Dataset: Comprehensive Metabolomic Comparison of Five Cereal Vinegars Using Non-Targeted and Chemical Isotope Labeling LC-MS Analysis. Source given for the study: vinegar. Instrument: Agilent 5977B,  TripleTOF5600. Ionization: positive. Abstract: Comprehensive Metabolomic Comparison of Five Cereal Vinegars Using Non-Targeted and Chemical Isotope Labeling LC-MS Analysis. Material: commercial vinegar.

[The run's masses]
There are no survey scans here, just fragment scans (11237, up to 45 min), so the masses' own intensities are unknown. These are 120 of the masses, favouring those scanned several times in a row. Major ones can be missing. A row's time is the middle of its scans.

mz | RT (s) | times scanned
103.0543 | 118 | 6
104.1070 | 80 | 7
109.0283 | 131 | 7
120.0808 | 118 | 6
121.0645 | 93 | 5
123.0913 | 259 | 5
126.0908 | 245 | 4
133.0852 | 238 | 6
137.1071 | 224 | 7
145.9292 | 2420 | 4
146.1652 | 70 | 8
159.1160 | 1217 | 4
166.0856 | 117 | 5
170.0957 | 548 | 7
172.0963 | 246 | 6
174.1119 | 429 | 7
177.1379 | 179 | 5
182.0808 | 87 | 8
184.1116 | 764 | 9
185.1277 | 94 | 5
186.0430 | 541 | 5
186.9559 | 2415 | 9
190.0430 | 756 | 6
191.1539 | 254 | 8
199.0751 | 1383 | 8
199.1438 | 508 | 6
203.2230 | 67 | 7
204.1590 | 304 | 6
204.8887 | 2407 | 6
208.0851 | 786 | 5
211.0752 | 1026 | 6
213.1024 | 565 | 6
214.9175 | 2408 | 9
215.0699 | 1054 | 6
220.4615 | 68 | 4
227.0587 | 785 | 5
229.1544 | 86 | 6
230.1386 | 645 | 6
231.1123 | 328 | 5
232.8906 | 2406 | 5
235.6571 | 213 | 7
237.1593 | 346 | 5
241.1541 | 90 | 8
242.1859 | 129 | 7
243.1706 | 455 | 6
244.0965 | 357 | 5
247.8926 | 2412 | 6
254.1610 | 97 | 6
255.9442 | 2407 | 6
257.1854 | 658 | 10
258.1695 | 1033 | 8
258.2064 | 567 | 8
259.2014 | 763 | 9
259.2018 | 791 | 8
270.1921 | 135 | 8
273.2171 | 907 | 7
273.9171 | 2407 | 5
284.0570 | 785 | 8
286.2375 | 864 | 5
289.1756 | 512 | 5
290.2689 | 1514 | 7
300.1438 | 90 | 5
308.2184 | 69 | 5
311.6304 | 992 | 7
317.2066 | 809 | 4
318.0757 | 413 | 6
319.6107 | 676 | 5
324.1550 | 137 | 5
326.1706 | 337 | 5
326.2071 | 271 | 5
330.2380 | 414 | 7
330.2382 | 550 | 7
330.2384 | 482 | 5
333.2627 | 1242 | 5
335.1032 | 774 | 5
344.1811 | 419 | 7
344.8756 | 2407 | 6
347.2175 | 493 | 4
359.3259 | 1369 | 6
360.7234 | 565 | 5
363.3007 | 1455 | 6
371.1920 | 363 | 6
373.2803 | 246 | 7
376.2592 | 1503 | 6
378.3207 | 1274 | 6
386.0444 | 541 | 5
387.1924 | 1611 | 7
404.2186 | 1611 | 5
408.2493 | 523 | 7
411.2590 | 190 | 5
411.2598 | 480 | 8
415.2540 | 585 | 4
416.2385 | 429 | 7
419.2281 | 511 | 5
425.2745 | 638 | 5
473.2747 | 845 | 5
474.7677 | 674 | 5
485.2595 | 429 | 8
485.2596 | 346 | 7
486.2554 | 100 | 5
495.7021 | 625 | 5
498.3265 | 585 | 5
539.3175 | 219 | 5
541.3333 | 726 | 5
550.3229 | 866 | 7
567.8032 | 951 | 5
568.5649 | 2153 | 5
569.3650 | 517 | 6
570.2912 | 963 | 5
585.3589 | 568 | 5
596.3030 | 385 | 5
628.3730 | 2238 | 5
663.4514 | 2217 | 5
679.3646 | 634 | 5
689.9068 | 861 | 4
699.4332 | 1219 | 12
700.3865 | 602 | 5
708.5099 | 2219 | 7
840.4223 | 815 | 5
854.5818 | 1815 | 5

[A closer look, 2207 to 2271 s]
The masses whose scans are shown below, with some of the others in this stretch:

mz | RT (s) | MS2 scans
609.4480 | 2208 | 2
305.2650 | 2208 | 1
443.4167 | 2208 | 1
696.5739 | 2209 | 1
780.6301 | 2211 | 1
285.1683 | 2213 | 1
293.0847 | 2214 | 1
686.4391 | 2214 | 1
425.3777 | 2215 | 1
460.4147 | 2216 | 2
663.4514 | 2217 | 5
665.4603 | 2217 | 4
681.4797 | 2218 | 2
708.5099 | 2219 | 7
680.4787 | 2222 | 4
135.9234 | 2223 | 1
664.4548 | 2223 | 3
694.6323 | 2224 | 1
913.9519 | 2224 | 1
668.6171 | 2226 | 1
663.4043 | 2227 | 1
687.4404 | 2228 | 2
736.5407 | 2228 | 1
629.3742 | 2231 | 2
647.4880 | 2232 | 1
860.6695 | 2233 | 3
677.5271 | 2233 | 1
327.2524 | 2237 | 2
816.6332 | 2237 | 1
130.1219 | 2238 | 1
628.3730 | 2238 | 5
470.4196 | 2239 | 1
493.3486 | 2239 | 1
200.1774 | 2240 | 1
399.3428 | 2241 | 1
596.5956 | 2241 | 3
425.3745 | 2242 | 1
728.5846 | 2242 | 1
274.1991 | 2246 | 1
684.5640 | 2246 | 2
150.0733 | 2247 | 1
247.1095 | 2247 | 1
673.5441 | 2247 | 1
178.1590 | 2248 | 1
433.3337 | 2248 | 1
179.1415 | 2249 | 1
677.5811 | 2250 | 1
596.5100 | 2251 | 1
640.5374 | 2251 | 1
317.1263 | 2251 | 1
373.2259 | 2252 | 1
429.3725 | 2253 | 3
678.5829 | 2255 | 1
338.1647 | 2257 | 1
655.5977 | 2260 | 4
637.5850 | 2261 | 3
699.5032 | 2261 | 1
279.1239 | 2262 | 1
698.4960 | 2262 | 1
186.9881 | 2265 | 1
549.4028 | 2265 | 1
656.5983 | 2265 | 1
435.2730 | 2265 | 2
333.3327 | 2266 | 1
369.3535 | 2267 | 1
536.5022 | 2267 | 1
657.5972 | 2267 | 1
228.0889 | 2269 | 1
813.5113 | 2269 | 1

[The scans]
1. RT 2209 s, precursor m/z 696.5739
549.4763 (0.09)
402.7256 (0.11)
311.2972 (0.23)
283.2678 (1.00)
Best ion formula, uncertain: C41H78NO7+.

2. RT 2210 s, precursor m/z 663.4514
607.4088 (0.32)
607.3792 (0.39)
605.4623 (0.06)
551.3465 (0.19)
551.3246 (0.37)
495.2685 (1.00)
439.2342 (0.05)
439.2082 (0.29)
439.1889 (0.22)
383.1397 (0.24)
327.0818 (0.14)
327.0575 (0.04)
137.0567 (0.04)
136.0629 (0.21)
[M+H]+ of C42H63O4P; best candidate, uncertain: Tris(2,4-di-tert-butylphenyl)phosphate, CC(C)(C)c1ccc(OP(=O)(Oc2ccc(C(C)(C)C)cc2C(C)(C)C)Oc2ccc(C(C)(C)C)cc2C(C)(C)C)c(C(C)(C)C)c1.

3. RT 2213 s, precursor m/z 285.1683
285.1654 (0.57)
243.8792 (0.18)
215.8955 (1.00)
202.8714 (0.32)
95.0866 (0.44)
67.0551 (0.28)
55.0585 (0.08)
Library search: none. No formula scored well. By mass alone: 95.0866 C7H11+, 67.0551 C5H7+.

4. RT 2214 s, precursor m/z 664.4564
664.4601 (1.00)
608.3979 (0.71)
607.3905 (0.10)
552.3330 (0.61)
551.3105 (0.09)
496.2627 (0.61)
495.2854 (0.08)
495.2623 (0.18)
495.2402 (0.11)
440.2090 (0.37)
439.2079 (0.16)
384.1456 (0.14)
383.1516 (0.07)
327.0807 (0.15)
Ion formula C42H64O4P+; adduct and structure open. The selected precursor is its M+1 isotope peak.

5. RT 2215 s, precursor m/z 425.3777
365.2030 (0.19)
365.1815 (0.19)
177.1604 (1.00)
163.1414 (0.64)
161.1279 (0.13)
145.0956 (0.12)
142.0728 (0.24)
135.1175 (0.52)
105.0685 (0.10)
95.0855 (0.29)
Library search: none. No formula scored well. By mass alone: 135.1175 C10H15+, 95.0855 C7H11+.

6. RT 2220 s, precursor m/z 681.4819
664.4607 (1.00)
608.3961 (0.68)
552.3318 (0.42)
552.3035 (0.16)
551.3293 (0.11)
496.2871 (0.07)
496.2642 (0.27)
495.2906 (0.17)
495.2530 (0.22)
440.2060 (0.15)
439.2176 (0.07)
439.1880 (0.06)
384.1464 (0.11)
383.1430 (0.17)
Best ion formula, uncertain: C42H67NO4P+. The selected precursor is its M+1 isotope peak.

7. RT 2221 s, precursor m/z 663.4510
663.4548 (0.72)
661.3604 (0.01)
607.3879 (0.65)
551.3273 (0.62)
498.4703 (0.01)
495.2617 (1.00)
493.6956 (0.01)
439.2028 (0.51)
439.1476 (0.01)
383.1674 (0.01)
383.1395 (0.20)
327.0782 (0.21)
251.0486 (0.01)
[M+H]+, C42H63O4P, CC(C)(C)c1ccc(OP(=O)(Oc2ccc(C(C)(C)C)cc2C(C)(C)C)Oc2ccc(C(C)(C)C)cc2C(C)(C)C)c(C(C)(C)C)c1, Tris(2,4-di-tert-butylphenyl)phosphate [level 2] Regioisomers cannot be ruled out by MS2.
Peak assignments:
663.4548 C42H64O4P+ precursor
607.3879 C38H56O4P+
551.3273 C34H48O4P+
439.2028 C26H32O4P+
383.1395 C22H24O4P+

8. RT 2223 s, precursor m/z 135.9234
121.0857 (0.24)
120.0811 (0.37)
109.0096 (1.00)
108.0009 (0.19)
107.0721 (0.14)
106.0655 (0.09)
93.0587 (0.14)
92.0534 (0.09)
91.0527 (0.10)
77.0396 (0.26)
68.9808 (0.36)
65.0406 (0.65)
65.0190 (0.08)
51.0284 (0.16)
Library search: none. No formula scored well.

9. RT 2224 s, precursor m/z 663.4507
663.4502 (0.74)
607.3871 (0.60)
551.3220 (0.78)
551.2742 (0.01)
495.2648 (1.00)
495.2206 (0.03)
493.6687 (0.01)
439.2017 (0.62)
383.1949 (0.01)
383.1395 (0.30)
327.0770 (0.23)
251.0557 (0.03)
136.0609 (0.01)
C42H63O4P, seen as [M+H]+. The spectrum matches Tris(2,4-di-tert-butylphenyl)phosphate, CC(C)(C)c1ccc(OP(=O)(Oc2ccc(C(C)(C)C)cc2C(C)(C)C)Oc2ccc(C(C)(C)C)cc2C(C)(C)C)c(C(C)(C)C)c1 (MSI level 2).
Peak assignments:
663.4502 C42H64O4P+ precursor
495.2648 C30H40O4P+
439.2017 C26H32O4P+
383.1395 C22H24O4P+

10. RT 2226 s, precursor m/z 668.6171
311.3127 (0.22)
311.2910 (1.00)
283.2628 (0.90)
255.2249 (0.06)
Ion formula C41H82NO5+; adduct and structure open.

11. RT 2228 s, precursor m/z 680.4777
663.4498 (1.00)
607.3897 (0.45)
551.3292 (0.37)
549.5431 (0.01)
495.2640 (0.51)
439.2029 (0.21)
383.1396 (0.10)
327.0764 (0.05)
Ion formula C42H67NO4P+; adduct and structure open.
Peak assignments:
607.3897 C38H56O4P+
551.3292 C34H48O4P+
495.2640 C30H40O4P+
439.2029 C26H32O4P+
383.1396 C22H24O4P+

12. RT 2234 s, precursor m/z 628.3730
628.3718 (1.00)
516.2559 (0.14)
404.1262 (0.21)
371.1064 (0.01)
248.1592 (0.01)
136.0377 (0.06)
C38H49N3O5, seen as [M+H]+; assigned to Bemotrizinol, CCCCC(CC)COc1ccc(-c2nc(-c3ccc(OC)cc3)nc(-c3ccc(OCC(CC)CCCC)cc3O)n2)c(O)c1. Class: Phenol ethers.
Peak assignments:
628.3718 C38H50N3O5+ precursor
404.1262 C22H18N3O5+
248.1592 C10H22N3O4+
Chance of each structure for C38H49N3O5 [M+H]+:
Bemotrizinol, CCCCC(CC)COc1ccc(-c2nc(-c3ccc(OC)cc3)nc(-c3ccc(OCC(CC)CCCC)cc3O)n2)c(O)c1 (94%)
not listed (6%)

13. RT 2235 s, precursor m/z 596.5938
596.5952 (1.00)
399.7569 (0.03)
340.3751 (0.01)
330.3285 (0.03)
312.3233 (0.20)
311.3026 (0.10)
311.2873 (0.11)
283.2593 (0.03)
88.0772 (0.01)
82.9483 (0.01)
Best ion formula, uncertain: C38H78NO3+. This scan alone may not settle the call.

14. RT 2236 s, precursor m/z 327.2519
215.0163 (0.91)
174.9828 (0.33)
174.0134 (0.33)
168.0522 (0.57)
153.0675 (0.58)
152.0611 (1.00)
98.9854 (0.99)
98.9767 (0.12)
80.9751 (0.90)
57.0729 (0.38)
Best ion formula, uncertain: C19H35O4+. The call may need more than this one scan. Much of the strong signal is not assigned to this ion.

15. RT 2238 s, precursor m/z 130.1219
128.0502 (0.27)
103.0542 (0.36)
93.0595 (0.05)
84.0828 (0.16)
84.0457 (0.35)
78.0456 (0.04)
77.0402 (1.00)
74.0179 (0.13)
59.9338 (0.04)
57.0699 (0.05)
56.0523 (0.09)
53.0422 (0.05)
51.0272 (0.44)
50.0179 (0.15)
Best ion formula, uncertain: C7H16NO+. The call may need more than this one scan. Much of the strong signal is not assigned to this ion.

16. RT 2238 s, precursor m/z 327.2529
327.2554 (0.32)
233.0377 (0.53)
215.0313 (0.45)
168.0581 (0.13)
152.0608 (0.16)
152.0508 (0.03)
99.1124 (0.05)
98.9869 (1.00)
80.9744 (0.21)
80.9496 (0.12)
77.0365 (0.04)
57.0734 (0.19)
Best ion formula, uncertain: C19H35O4+. The call may need more than this one scan. Much of the strong signal is not assigned to this ion.

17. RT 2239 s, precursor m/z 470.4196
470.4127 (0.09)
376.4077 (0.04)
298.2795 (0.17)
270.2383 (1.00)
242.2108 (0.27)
Ion formula C28H56NO4+; adduct and structure open. Much of the strong signal is not assigned to this ion.

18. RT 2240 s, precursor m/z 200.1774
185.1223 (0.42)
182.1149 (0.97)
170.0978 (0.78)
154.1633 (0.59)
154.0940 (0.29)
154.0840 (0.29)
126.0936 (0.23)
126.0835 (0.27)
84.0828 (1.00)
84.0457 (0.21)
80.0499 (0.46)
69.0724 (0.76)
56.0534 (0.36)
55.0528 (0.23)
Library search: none. No formula scored well.

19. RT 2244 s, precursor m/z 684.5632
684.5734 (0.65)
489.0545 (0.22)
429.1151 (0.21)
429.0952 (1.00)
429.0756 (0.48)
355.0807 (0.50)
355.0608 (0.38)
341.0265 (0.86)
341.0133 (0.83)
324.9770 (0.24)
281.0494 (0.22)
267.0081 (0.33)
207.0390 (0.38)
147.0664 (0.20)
Reads as siloxane background ion. This scan alone may not settle the call.

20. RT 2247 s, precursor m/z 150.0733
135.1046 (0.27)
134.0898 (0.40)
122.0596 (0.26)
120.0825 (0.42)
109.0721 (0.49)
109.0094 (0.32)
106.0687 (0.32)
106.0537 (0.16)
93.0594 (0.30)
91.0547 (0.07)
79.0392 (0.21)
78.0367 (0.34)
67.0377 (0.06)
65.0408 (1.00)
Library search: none. No formula scored well.

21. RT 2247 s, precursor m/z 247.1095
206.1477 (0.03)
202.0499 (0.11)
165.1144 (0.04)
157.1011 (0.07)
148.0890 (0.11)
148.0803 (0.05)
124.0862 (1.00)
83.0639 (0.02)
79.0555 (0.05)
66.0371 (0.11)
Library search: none. No formula scored well. By mass alone: 157.1011 C12H13+, 79.0555 C6H7+.

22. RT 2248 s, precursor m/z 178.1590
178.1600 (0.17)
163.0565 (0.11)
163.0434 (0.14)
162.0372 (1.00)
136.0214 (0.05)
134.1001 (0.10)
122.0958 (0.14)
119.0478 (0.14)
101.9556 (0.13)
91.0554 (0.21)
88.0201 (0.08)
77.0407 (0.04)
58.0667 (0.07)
Best ion formula, uncertain: C12H20N+. The call may need more than this one scan. Much of the strong signal is not assigned to this ion.

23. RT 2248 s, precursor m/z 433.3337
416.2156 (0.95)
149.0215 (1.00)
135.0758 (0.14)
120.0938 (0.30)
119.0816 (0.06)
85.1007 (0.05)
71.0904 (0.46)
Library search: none. No formula scored well. By mass alone: 119.0816 C4H11N2O2+, 85.1007 C6H13+.

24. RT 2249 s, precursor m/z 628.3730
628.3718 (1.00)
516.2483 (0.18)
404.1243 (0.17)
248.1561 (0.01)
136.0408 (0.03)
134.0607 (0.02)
[M+H]+ of C38H49N3O5, probably Bemotrizinol, CCCCC(CC)COc1ccc(-c2nc(-c3ccc(OC)cc3)nc(-c3ccc(OCC(CC)CCCC)cc3O)n2)c(O)c1. Class: Phenol ethers.
Peak assignments:
628.3718 C38H50N3O5+ precursor
516.2483 C30H34N3O5+
404.1243 C22H18N3O5+
134.0607 C8H8NO+
Chance of each structure for C38H49N3O5 [M+H]+:
Bemotrizinol, CCCCC(CC)COc1ccc(-c2nc(-c3ccc(OC)cc3)nc(-c3ccc(OCC(CC)CCCC)cc3O)n2)c(O)c1 (71%)
CCCCC(CC)COc1cc(O)cc(-c2nc(-c3ccc(OC)cc3)nc(-c3ccc(OCC(CC)CCCC)cc3O)n2)c1 (4%)
CCC(C)CC(CC)Oc1ccc(-c2nc(-c3ccc(OC)cc3)nc(-c3ccc(OC(CC)CC(C)CC)cc3O)n2)c(O)c1 (3%)
not listed (22%)

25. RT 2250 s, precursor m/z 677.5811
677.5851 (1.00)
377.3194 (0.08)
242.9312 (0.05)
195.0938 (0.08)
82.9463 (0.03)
Best ion formula, uncertain: C39H78N2NaO5+. This ion alone may not settle the call.

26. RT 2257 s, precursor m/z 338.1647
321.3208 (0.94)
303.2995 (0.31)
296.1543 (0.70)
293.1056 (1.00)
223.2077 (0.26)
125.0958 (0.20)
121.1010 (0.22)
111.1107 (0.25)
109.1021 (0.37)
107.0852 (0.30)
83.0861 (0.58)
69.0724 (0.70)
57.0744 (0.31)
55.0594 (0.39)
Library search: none. No formula scored well. Losses from the precursor: C2H2O to 296.1543. By mass alone: 121.1010 C9H13+, 109.1021 C8H13+, 107.0852 C8H11+, 83.0861 C6H11+.

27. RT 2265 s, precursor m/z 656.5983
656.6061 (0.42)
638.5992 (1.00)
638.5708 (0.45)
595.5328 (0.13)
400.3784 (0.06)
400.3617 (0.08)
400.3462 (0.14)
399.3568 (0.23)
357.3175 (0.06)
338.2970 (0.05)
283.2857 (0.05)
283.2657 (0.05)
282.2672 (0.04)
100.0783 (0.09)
Ion C39H79N2O5+, likely [M+H]+ of C39H78N2O5; structure open. The selected precursor is its M+1 isotope peak.

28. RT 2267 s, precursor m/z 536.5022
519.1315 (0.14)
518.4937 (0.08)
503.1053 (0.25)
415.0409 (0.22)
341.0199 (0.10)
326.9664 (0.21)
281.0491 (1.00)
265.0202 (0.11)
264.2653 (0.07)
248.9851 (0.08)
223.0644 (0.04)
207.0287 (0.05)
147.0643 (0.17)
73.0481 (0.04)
Reads as siloxane background ion.

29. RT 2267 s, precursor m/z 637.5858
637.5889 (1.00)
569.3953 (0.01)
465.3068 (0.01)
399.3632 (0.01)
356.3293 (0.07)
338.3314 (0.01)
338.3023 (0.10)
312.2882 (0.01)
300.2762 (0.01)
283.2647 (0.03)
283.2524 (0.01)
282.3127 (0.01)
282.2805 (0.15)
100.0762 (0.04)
Best ion formula, uncertain: C39H77N2O4+.
Peak assignments:
637.5889 C39H77N2O4+ precursor
312.2882 C19H38NO2+
283.2647 C18H35O2+
282.2805 C18H36NO+
100.0762 C5H10NO+
Chance of each structure for C39H78N2O5 [M+H-H2O]+:
CCCCCCCCCCCCCCCC(=O)N(CCO)CC(O)CN(CCO)C(=O)CCCCCCCCCCCCCCC (28%)
not listed (72%)

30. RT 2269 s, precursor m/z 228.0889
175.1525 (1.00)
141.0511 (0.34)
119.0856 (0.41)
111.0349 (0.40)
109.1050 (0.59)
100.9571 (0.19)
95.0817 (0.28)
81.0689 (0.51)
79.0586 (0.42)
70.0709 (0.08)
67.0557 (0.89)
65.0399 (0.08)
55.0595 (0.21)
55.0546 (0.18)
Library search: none. No formula scored well. By mass alone: 119.0856 C9H11+, 55.0546 C4H7+.

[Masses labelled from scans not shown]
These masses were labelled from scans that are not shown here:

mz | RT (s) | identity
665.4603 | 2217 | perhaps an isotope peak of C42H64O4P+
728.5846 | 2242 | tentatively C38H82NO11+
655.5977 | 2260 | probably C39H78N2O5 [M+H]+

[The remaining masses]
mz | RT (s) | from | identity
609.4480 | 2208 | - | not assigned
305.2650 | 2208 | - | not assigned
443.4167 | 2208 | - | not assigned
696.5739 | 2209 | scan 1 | tentatively C41H78NO7+
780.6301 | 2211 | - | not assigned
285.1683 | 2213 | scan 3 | not assigned
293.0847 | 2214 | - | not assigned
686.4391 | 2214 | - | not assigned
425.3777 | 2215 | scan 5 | not assigned
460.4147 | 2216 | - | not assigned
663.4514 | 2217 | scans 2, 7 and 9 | putatively Tris(2,4-di-tert-butylphenyl)phosphate, C42H63O4P [M+H]+, usually a lab contaminant
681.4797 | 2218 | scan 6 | perhaps an isotope peak of C42H67NO4P+
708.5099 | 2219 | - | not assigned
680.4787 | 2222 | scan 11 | C42H67NO4P+
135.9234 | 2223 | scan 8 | not assigned
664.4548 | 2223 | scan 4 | perhaps an isotope peak of C42H64O4P+
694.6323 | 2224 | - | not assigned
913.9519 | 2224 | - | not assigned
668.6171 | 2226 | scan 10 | probably C41H82NO5+
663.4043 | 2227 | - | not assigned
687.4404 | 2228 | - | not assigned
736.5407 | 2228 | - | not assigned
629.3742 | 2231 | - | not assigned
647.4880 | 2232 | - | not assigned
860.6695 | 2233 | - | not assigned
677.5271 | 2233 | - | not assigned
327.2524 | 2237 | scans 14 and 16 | tentatively C19H35O4+ (the spectrum may be mixed)
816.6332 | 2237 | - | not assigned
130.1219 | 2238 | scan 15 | tentatively C7H16NO+ (the spectrum may be mixed)
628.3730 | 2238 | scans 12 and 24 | Bemotrizinol, C38H49N3O5 [M+H]+, usually a lab contaminant
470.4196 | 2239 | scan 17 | probably C28H56NO4+ (the spectrum may be mixed)
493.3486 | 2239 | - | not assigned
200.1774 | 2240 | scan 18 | not assigned
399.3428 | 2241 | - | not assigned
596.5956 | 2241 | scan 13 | tentatively C38H78NO3+
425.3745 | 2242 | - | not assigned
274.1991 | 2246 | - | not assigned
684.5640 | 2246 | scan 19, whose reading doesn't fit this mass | not assigned
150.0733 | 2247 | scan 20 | not assigned
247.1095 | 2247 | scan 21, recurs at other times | not assigned (perhaps background, or a peak's tail)
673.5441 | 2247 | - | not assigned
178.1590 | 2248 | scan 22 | tentatively C12H20N+ (the spectrum may be mixed)
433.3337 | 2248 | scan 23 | not assigned
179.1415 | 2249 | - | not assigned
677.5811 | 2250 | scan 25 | tentatively C39H78N2NaO5+
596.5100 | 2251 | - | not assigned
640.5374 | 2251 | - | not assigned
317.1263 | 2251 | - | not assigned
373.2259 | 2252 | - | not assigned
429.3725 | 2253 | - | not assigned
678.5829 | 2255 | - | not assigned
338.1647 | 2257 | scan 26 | not assigned
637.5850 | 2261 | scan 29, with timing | probably [M+H-H2O]+ of the molecule that gives 655.5977 (C39H78N2O5)
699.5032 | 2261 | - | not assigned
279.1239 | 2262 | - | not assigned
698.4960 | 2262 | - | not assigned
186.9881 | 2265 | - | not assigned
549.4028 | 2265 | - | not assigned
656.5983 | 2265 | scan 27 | perhaps an isotope peak of C39H79N2O5+
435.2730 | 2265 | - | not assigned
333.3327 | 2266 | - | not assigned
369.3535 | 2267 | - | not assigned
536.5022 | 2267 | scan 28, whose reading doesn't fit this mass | not assigned
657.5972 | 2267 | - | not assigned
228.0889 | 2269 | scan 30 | not assigned
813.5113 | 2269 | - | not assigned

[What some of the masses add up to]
- At 2260 s, 2 masses probably come from one molecule, C39H78N2O5: 655.5977 [M+H]+ and 637.5850 [M+H-H2O]+.